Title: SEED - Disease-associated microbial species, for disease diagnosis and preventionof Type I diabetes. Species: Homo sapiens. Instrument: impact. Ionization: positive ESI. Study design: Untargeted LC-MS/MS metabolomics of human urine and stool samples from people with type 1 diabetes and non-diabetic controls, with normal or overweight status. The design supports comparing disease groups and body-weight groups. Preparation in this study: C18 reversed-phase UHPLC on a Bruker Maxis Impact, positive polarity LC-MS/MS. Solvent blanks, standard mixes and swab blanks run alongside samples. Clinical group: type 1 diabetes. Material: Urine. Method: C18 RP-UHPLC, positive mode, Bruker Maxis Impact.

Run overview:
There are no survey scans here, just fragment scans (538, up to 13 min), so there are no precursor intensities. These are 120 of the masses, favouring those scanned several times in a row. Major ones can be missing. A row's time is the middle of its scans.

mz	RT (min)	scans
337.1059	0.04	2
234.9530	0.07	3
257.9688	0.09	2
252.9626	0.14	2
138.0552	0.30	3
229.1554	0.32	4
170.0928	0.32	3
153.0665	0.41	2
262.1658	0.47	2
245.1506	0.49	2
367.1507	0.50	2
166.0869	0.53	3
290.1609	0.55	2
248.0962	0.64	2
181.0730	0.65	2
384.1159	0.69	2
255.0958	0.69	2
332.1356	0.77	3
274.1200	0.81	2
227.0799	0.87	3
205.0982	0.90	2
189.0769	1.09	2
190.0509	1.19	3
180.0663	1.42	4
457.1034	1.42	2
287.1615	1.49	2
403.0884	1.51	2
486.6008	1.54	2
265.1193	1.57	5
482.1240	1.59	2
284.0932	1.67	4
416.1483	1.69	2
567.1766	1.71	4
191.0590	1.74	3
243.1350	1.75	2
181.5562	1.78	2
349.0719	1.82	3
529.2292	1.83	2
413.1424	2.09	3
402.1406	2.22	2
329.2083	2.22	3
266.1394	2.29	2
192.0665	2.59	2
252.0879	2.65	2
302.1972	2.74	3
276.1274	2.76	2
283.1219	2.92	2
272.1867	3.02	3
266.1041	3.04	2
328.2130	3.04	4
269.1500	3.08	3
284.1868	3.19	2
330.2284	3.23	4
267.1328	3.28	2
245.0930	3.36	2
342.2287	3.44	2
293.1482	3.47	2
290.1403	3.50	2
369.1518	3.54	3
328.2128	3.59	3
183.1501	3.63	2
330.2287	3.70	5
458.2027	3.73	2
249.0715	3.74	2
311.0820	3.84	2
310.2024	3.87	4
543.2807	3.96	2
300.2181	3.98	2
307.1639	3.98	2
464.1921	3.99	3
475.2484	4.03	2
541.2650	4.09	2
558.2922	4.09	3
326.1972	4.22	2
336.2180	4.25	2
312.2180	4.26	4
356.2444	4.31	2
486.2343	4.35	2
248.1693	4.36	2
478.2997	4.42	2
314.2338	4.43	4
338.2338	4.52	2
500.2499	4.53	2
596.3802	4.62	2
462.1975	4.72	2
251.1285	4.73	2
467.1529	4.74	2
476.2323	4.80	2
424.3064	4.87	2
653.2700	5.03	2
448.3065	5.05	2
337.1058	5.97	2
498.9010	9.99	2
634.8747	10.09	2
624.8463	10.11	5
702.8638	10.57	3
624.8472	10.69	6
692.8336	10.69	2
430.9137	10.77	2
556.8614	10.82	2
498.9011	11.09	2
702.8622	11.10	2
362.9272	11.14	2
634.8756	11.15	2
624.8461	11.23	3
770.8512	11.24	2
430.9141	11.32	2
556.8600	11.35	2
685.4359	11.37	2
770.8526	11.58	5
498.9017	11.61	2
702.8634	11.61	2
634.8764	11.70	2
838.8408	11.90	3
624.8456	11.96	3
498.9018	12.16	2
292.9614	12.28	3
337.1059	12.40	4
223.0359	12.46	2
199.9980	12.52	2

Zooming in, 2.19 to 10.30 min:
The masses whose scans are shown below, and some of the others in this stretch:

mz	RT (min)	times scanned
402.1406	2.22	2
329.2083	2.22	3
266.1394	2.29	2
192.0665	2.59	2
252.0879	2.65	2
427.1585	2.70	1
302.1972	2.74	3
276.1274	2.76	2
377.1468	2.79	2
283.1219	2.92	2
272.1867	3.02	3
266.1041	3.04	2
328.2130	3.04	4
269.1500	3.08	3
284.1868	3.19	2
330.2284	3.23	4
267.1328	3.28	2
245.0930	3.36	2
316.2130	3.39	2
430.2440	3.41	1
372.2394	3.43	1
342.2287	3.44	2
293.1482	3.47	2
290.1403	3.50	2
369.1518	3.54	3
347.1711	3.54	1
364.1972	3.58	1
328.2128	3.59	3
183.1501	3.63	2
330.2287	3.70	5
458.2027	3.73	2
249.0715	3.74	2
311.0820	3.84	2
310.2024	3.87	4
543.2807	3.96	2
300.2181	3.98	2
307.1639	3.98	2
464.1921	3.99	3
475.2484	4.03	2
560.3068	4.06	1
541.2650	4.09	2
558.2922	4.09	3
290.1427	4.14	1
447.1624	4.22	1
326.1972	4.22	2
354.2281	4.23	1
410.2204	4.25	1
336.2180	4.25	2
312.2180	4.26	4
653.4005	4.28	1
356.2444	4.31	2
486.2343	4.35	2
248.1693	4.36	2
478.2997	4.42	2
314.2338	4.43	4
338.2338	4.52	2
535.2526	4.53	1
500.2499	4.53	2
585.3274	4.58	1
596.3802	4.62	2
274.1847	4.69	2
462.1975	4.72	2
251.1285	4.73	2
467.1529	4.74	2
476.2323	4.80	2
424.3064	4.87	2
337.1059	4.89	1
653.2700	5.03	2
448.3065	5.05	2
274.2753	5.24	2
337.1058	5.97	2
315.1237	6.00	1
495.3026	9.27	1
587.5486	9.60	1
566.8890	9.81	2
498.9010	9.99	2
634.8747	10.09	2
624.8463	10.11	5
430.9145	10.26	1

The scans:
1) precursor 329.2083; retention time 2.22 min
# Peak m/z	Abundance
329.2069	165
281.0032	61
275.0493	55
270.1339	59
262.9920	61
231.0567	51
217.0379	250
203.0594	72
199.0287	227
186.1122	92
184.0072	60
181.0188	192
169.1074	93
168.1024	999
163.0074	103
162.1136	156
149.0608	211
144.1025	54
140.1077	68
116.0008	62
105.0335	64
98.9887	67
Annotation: Likely formula C16H28N2O5 ([M+H]+, ion C16H29N2O5+).
Possible structures for C16H28N2O5 [M+H]+ (probability): 0.17 C[N+](C)(C)CC(CC(=O)[O-])OC(=O)CCC(=O)N1CCCCC1 (in silico); 0.83 none of these

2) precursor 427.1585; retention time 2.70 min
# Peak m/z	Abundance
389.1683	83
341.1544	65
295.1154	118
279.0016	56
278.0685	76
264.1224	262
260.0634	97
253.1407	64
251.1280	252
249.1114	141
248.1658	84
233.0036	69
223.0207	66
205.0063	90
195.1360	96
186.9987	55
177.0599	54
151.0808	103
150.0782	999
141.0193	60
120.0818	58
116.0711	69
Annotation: Best ion formula, uncertain: C16H23N6O8+.
Possible structures for C16H22N6O8 [M+H]+ (probability): 0.39 CC(O)C(NC(=O)N(C)c1ncnc2c1ncn2C1OC(CO)C(O)C1O)C(=O)O; 0.61 none of these

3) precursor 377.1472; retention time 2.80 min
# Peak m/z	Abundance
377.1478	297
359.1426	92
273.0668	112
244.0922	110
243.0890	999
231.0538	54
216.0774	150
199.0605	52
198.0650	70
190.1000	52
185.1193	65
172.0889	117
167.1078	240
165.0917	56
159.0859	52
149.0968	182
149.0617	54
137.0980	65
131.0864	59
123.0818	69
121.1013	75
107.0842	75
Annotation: [M+H]+ of C17H20N4O6; best candidate, uncertain: Riboflavin, Cc1cc2nc3c(=O)[nH]c(=O)nc-3n(CC(O)C(O)C(O)CO)c2cc1C. This scan alone may not settle the call.
Possible structures for C17H20N4O6 [M+H]+ (probability): 0.68 Riboflavin, Cc1cc2nc3c(=O)[nH]c(=O)nc-3n(CC(O)C(O)C(O)CO)c2cc1C; 0.05 Cc1cc2nc(-c3nnco3)c(=O)n(CC(O)C(O)C(O)CO)c2cc1C; 0.04 Cc1cc2nc3[nH]c(=O)n(CC(O)C(O)C(O)CO)c(=O)c3nc2cc1C; 0.23 none of these

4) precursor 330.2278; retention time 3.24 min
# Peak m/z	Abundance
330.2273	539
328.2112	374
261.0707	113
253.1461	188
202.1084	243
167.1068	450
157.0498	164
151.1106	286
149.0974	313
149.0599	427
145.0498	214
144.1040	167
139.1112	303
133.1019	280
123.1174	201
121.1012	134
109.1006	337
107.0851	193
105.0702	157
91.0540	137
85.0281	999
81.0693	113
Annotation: A weak lead: CAR 10:1;O, C17H31NO5, [M+H]+.

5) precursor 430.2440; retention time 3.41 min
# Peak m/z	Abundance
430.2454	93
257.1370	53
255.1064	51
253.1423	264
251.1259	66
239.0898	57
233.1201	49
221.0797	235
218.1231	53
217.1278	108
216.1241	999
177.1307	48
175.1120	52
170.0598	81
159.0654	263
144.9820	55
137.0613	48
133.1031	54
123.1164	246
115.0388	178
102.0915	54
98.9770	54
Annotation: Likely formula C21H35NO8 ([M+H]+, ion C21H36NO8+). This scan alone may not settle the call.
Possible structures for C21H35NO8 [M+H]+ (probability): 0.25 COC(=O)CCC(=O)OCCN1C(C)(C)CC(OC(=O)CCC(=O)OC)CC1(C)C; 0.05 CC1(C)CC(OC(=O)CCCC(=O)O)CC(C)(C)N1CCOC(=O)CCCC(=O)O (in silico); 0.70 none of these

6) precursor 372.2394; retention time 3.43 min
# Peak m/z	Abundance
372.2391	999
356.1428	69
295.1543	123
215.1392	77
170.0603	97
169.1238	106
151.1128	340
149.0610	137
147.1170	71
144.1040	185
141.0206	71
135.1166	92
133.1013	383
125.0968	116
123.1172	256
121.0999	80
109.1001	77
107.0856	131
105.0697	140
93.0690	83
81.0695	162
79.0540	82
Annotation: Likely formula C19H33NO6 ([M+H]+, ion C19H34NO6+).

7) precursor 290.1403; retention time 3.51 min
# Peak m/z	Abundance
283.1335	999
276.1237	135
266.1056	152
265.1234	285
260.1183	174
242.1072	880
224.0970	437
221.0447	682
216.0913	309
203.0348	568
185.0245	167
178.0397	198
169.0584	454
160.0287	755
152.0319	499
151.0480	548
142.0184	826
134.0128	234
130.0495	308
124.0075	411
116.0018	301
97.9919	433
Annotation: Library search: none. Formula: undetermined. Fragments with one fitting formula: 130.0495 C5H8NO3+.

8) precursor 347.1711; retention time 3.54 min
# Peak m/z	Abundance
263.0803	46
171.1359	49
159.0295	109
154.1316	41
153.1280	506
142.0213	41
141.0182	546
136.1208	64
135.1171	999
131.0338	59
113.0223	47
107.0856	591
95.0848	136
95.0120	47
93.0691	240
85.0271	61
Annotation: Likely formula C16H26O8 ([M+H]+, ion C16H27O8+).

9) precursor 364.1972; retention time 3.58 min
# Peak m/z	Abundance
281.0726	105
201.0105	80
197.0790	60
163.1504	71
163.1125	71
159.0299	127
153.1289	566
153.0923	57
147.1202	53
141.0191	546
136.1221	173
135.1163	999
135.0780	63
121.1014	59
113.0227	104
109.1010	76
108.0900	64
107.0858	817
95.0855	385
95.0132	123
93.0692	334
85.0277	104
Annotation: Elutes with scan 8, and together they fit one molecule, C16H26O8, as [M+H]+ there and [M+NH4]+ here. That would make the ion C16H30NO8+.

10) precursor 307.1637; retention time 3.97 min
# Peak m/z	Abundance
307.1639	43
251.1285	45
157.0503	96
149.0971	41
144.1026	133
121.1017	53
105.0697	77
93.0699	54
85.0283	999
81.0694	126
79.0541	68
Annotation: Best ion formula, uncertain: C14H24N2NaO4+. This ion alone may not settle the call.

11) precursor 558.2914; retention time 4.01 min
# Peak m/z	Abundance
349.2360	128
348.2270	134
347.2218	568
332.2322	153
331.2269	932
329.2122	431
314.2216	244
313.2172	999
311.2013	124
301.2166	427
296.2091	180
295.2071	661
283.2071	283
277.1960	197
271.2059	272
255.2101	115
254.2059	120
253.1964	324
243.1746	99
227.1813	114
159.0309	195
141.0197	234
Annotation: Likely formula C27H40O11 ([M+NH4]+, ion C27H44NO11+).

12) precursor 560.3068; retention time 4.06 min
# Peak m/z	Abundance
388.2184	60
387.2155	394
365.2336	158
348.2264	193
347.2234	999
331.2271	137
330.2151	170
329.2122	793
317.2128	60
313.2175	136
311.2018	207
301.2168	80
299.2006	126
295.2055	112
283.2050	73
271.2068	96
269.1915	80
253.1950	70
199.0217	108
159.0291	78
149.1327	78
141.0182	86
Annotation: Best ion formula, uncertain: C27H46NO11+.

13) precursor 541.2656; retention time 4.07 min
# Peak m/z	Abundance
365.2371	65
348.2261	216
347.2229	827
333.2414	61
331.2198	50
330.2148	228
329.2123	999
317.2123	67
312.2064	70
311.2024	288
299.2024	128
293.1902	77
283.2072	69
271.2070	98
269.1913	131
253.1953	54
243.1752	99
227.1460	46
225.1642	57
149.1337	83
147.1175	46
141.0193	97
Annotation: Elutes with scan 11, and the two masses fit one molecule, C27H40O11, as [M+NH4]+ there and [M+H]+ here. Tentatively CC12CCC(OC3OC(C(=O)O)C(O)C(O)C3O)CC1CCC1C2C(=O)CC2(C)C1CCC2(O)C(=O)CO or a related isomer (C27H40O11, [M+H]+).
Possible structures for C27H40O11 [M+H]+ (probability): 0.33 CC12CCC(OC3OC(C(=O)O)C(O)C(O)C3O)CC1CCC1C2C(=O)CC2(C)C1CCC2(O)C(=O)CO; 0.23 CC12CCC(O)CC1CCC1C2C(=O)CC2(C)C1CCC2(O)C(=O)COC1OC(C(=O)O)C(O)C(O)C1O; 0.44 none of these

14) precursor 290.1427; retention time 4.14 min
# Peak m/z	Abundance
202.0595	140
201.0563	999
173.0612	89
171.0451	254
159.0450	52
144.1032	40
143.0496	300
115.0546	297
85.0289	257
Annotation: Best ion formula, uncertain: C13H24NO4S+. This scan alone may not settle the call.

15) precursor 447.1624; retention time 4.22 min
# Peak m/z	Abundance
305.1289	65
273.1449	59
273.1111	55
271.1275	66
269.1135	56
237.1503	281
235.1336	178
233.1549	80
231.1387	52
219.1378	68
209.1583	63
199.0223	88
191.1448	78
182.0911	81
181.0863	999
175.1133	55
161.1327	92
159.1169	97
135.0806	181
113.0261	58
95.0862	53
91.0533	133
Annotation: Likely formula C21H28O9 ([M+Na]+, ion C21H28NaO9+). This ion alone may not settle the call.

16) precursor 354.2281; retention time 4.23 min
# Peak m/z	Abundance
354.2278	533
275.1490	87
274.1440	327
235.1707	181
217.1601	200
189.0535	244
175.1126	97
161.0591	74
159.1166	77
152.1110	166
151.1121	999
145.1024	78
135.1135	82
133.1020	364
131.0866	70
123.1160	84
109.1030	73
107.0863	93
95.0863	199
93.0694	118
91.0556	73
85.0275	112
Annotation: Best ion formula, uncertain: C19H32NO5+.
Possible structures (probability): 0.12 CCC=CCC1C(=O)CCC1CC(=O)OC(CC(=O)[O-])C[N+](C)(C)C as [M+H]+ (in silico); 0.09 C=C(C)C(=O)OC12CC3CC(CC(OC(=O)OC(C)(C)C)(C3)C1)C2 as [M+NH4]+; 0.79 none of these

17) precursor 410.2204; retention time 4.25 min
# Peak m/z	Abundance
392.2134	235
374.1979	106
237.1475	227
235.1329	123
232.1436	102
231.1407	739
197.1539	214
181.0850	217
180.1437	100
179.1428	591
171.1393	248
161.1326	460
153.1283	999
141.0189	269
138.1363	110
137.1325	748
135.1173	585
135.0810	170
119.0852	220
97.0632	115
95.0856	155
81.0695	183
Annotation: Best ion formula, uncertain: C18H36NO7S+. This scan alone may not settle the call.

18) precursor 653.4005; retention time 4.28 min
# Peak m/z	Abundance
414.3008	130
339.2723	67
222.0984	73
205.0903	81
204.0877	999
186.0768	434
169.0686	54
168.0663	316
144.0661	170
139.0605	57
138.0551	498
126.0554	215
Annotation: Tentatively CC(=O)NC1C(OC2CCC3(C)C(C2)CC(O)C2C3CCC3(C)C(C(C)CCC(=O)NCC(=O)O)CCC23)OC(CO)C(O)C1O or a related isomer (C34H56N2O10, [M+H]+).

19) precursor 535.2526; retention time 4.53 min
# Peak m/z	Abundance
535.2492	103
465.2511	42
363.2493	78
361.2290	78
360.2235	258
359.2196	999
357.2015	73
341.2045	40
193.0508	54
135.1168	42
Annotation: Best ion formula, uncertain: C26H40NaO10+.

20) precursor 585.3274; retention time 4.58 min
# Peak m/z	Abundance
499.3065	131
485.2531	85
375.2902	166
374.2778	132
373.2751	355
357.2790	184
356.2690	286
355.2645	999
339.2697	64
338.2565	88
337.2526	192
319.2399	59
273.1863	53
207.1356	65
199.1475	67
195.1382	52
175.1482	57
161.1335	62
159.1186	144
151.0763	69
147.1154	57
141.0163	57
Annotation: Likely formula C30H48O11 ([M+H]+, ion C30H49O11+).
Possible structures for C30H48O11 [M+H]+ (probability): 0.21 Cholic acid glucuronide, CC(CCC(=O)O)C1CCC2C3C(O)CC4CC(OC5OC(C(=O)O)C(O)C(O)C5O)CCC4(C)C3CC(O)C12C; 0.15 hyocholate 6-O-(beta-glucuronate), CC(CCC(=O)O)C1CCC2C3C(O)C(OC4OC(C(=O)O)C(O)C(O)C4O)C4CC(O)CCC4(C)C3CCC12C; 0.07 CC(CCC(=O)O)C1CCC2C3C(OC4OC(C(=O)O)C(O)C(O)C4O)C(O)C4CC(O)CCC4(C)C3CCC12C; 0.57 none of these

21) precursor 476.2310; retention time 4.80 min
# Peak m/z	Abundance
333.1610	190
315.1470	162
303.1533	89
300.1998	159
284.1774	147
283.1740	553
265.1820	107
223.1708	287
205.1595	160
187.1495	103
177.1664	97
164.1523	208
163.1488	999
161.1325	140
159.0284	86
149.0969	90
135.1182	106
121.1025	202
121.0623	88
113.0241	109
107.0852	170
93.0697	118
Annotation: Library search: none. Formula: undetermined. Mass differences fit C6H8O6 to 300.1998. Fragments with one fitting formula: 163.1488 C12H19+, 161.1325 C12H17+, 121.1025 C9H13+, 107.0852 C8H11+, 93.0697 C7H9+.

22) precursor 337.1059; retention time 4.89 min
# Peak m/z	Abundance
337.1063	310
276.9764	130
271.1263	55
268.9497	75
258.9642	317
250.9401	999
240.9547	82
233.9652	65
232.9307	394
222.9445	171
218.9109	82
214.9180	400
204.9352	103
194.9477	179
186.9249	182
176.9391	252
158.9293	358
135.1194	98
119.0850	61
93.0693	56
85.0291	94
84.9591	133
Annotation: Composition C18H18NaO5+; not identified further. This ion alone may not settle the call. Some main peaks are unassigned, so the spectrum may be mixed.

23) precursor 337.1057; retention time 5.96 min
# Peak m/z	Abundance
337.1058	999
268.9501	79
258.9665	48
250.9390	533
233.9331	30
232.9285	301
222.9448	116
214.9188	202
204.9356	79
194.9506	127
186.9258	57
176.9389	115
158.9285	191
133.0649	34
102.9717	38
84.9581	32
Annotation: Composition C18H18NaO5+; not identified further. This scan alone may not settle the call. Some main peaks are unassigned, so the spectrum may be mixed.

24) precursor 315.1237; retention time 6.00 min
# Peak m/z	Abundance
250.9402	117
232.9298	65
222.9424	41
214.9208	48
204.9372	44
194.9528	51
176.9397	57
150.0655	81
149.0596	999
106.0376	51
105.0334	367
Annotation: [M+H]+ of C18H18O5, probably Diethylene glycol dibenzoate, O=C(OCCOCCOC(=O)c1ccccc1)c1ccccc1. This scan alone may not settle the call.
Possible structures for C18H18O5 [M+H]+ (probability): 0.83 Diethylene glycol dibenzoate, O=C(OCCOCCOC(=O)c1ccccc1)c1ccccc1; 0.17 none of these

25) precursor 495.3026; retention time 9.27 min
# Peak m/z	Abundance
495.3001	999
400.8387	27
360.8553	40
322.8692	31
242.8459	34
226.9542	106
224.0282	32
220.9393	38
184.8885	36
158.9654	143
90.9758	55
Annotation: Composition C29H45NaO3P+; not identified further. This ion alone may not settle the call.

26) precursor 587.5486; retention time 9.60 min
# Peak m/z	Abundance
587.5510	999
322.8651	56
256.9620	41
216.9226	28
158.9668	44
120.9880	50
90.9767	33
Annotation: Likely inorganic or metal-containing ion.

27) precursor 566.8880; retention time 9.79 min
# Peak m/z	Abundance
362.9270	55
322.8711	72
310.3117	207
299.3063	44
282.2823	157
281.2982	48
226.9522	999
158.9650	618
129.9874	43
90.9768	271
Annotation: Likely salt cluster ion.

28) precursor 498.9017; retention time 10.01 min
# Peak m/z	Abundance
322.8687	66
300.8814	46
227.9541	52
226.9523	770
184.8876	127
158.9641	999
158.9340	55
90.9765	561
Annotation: Likely salt cluster ion.

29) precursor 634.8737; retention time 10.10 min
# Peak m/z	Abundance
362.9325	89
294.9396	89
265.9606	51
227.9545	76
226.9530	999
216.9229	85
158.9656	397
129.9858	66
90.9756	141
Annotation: Likely salt cluster ion.

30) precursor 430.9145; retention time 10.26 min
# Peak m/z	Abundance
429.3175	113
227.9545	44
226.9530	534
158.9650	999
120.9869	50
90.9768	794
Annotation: Likely salt cluster ion.

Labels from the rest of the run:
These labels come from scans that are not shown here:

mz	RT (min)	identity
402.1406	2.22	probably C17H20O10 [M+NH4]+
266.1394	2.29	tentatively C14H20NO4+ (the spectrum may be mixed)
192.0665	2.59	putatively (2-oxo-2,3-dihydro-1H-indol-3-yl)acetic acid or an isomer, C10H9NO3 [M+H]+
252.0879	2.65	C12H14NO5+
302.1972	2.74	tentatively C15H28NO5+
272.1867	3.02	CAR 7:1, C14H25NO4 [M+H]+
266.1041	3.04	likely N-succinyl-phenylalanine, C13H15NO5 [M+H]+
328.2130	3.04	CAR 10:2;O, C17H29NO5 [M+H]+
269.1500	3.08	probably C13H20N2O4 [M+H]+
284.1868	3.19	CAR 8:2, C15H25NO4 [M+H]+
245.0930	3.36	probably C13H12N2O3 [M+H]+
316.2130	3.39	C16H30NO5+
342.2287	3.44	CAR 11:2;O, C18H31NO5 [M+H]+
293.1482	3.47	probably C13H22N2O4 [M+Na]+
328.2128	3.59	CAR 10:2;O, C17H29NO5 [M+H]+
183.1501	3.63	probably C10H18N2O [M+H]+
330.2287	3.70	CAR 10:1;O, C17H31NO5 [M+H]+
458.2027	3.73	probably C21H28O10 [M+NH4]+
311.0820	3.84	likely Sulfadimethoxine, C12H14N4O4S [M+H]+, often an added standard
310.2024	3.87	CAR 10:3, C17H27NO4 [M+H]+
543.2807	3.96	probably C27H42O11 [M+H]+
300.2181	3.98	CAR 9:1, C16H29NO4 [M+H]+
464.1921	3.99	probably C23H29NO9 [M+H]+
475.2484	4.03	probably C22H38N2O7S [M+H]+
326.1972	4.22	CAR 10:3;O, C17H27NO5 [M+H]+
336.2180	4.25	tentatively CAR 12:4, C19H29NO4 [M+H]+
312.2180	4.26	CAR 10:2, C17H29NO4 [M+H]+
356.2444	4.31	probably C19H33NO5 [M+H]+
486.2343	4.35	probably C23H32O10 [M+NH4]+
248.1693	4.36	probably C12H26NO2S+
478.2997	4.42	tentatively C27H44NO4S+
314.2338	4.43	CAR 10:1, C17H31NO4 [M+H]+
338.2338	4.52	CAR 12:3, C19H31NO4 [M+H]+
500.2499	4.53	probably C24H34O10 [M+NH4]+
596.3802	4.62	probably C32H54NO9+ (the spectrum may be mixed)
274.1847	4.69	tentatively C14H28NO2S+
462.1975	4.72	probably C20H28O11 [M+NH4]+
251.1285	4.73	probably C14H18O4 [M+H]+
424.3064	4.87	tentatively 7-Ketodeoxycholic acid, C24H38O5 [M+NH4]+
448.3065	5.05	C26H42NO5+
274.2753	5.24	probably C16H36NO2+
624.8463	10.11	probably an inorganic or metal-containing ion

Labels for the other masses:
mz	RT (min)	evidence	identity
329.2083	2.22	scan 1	probably C16H28N2O5 [M+H]+
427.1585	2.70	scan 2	tentatively C16H23N6O8+
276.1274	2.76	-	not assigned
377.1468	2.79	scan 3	tentatively Riboflavin, C17H20N4O6 [M+H]+
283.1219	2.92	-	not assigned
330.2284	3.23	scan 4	tentatively CAR 10:1;O, C17H31NO5 [M+H]+
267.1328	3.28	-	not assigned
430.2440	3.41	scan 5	probably C21H35NO8 [M+H]+
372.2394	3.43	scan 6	probably C19H33NO6 [M+H]+
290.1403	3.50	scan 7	not assigned
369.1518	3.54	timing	probably [M+Na]+ of the molecule that gives 347.1711 (C16H26O8)
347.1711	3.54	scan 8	probably C16H26O8 [M+H]+
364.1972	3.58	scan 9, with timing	probably [M+NH4]+ of the molecule that gives 347.1711 (C16H26O8)
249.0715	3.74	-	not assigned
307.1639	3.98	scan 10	tentatively C14H24N2NaO4+
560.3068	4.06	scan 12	tentatively C27H46NO11+
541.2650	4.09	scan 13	tentatively CC12CCC(OC3OC(C(=O)O)C(O)C(O)C3O)CC1CCC1C2C(=O)CC2(C)C1CCC2(O)C(=O)CO or an isomer, C27H40O11 [M+H]+
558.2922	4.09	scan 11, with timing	probably [M+NH4]+ of the molecule that gives 541.2650 (C27H40O11)
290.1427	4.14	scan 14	tentatively C13H24NO4S+
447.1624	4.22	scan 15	probably C21H28O9 [M+Na]+
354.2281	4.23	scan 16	tentatively C19H32NO5+
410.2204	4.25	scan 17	tentatively C18H36NO7S+
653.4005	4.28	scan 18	tentatively CC(=O)NC1C(OC2CCC3(C)C(C2)CC(O)C2C3CCC3(C)C(C(C)CCC(=O)NCC(=O)O)CCC23)OC(CO)C(O)C1O or an isomer, C34H56N2O10 [M+H]+
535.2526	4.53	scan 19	tentatively C26H40NaO10+
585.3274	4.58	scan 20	probably C30H48O11 [M+H]+
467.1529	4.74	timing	probably [M+Na]+ of the molecule that gives 462.1975 (C20H28O11)
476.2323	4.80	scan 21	not assigned
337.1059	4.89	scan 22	probably C18H18NaO5+ (the spectrum may be mixed)
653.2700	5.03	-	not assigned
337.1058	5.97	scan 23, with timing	probably [M+Na]+ of the molecule that gives 315.1237 (likely Diethylene glycol dibenzoate), usually a lab contaminant
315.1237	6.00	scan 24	likely Diethylene glycol dibenzoate, C18H18O5 [M+H]+, usually a lab contaminant
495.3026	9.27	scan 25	probably C29H45NaO3P+
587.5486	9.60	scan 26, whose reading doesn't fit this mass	not assigned
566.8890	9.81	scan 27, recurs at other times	probably a salt cluster ion (perhaps background, or a peak's tail)
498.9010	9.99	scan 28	probably a salt cluster ion
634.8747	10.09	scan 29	probably a salt cluster ion
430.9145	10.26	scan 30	probably a salt cluster ion

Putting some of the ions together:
- At 3.54 min, 3 masses probably come from one molecule, C16H26O8: 347.1711 [M+H]+, 369.1518 [M+Na]+ and 364.1972 [M+NH4]+.
- At 4.09 min, 2 masses probably come from one molecule, tentatively CC12CCC(OC3OC(C(=O)O)C(O)C(O)C3O)CC1CCC1C2C(=O)CC2(C)C1CCC2(O)C(=O)CO or an isomer (C27H40O11): 541.2650 [M+H]+ and 558.2922 [M+NH4]+.
- At 4.72 min, 2 masses probably come from one molecule, C20H28O11: 462.1975 [M+NH4]+ and 467.1529 [M+Na]+.
- At 6.00 min, 2 masses probably come from one molecule, likely Diethylene glycol dibenzoate (C18H18O5), usually a lab contaminant: 315.1237 [M+H]+ and 337.1058 [M+Na]+.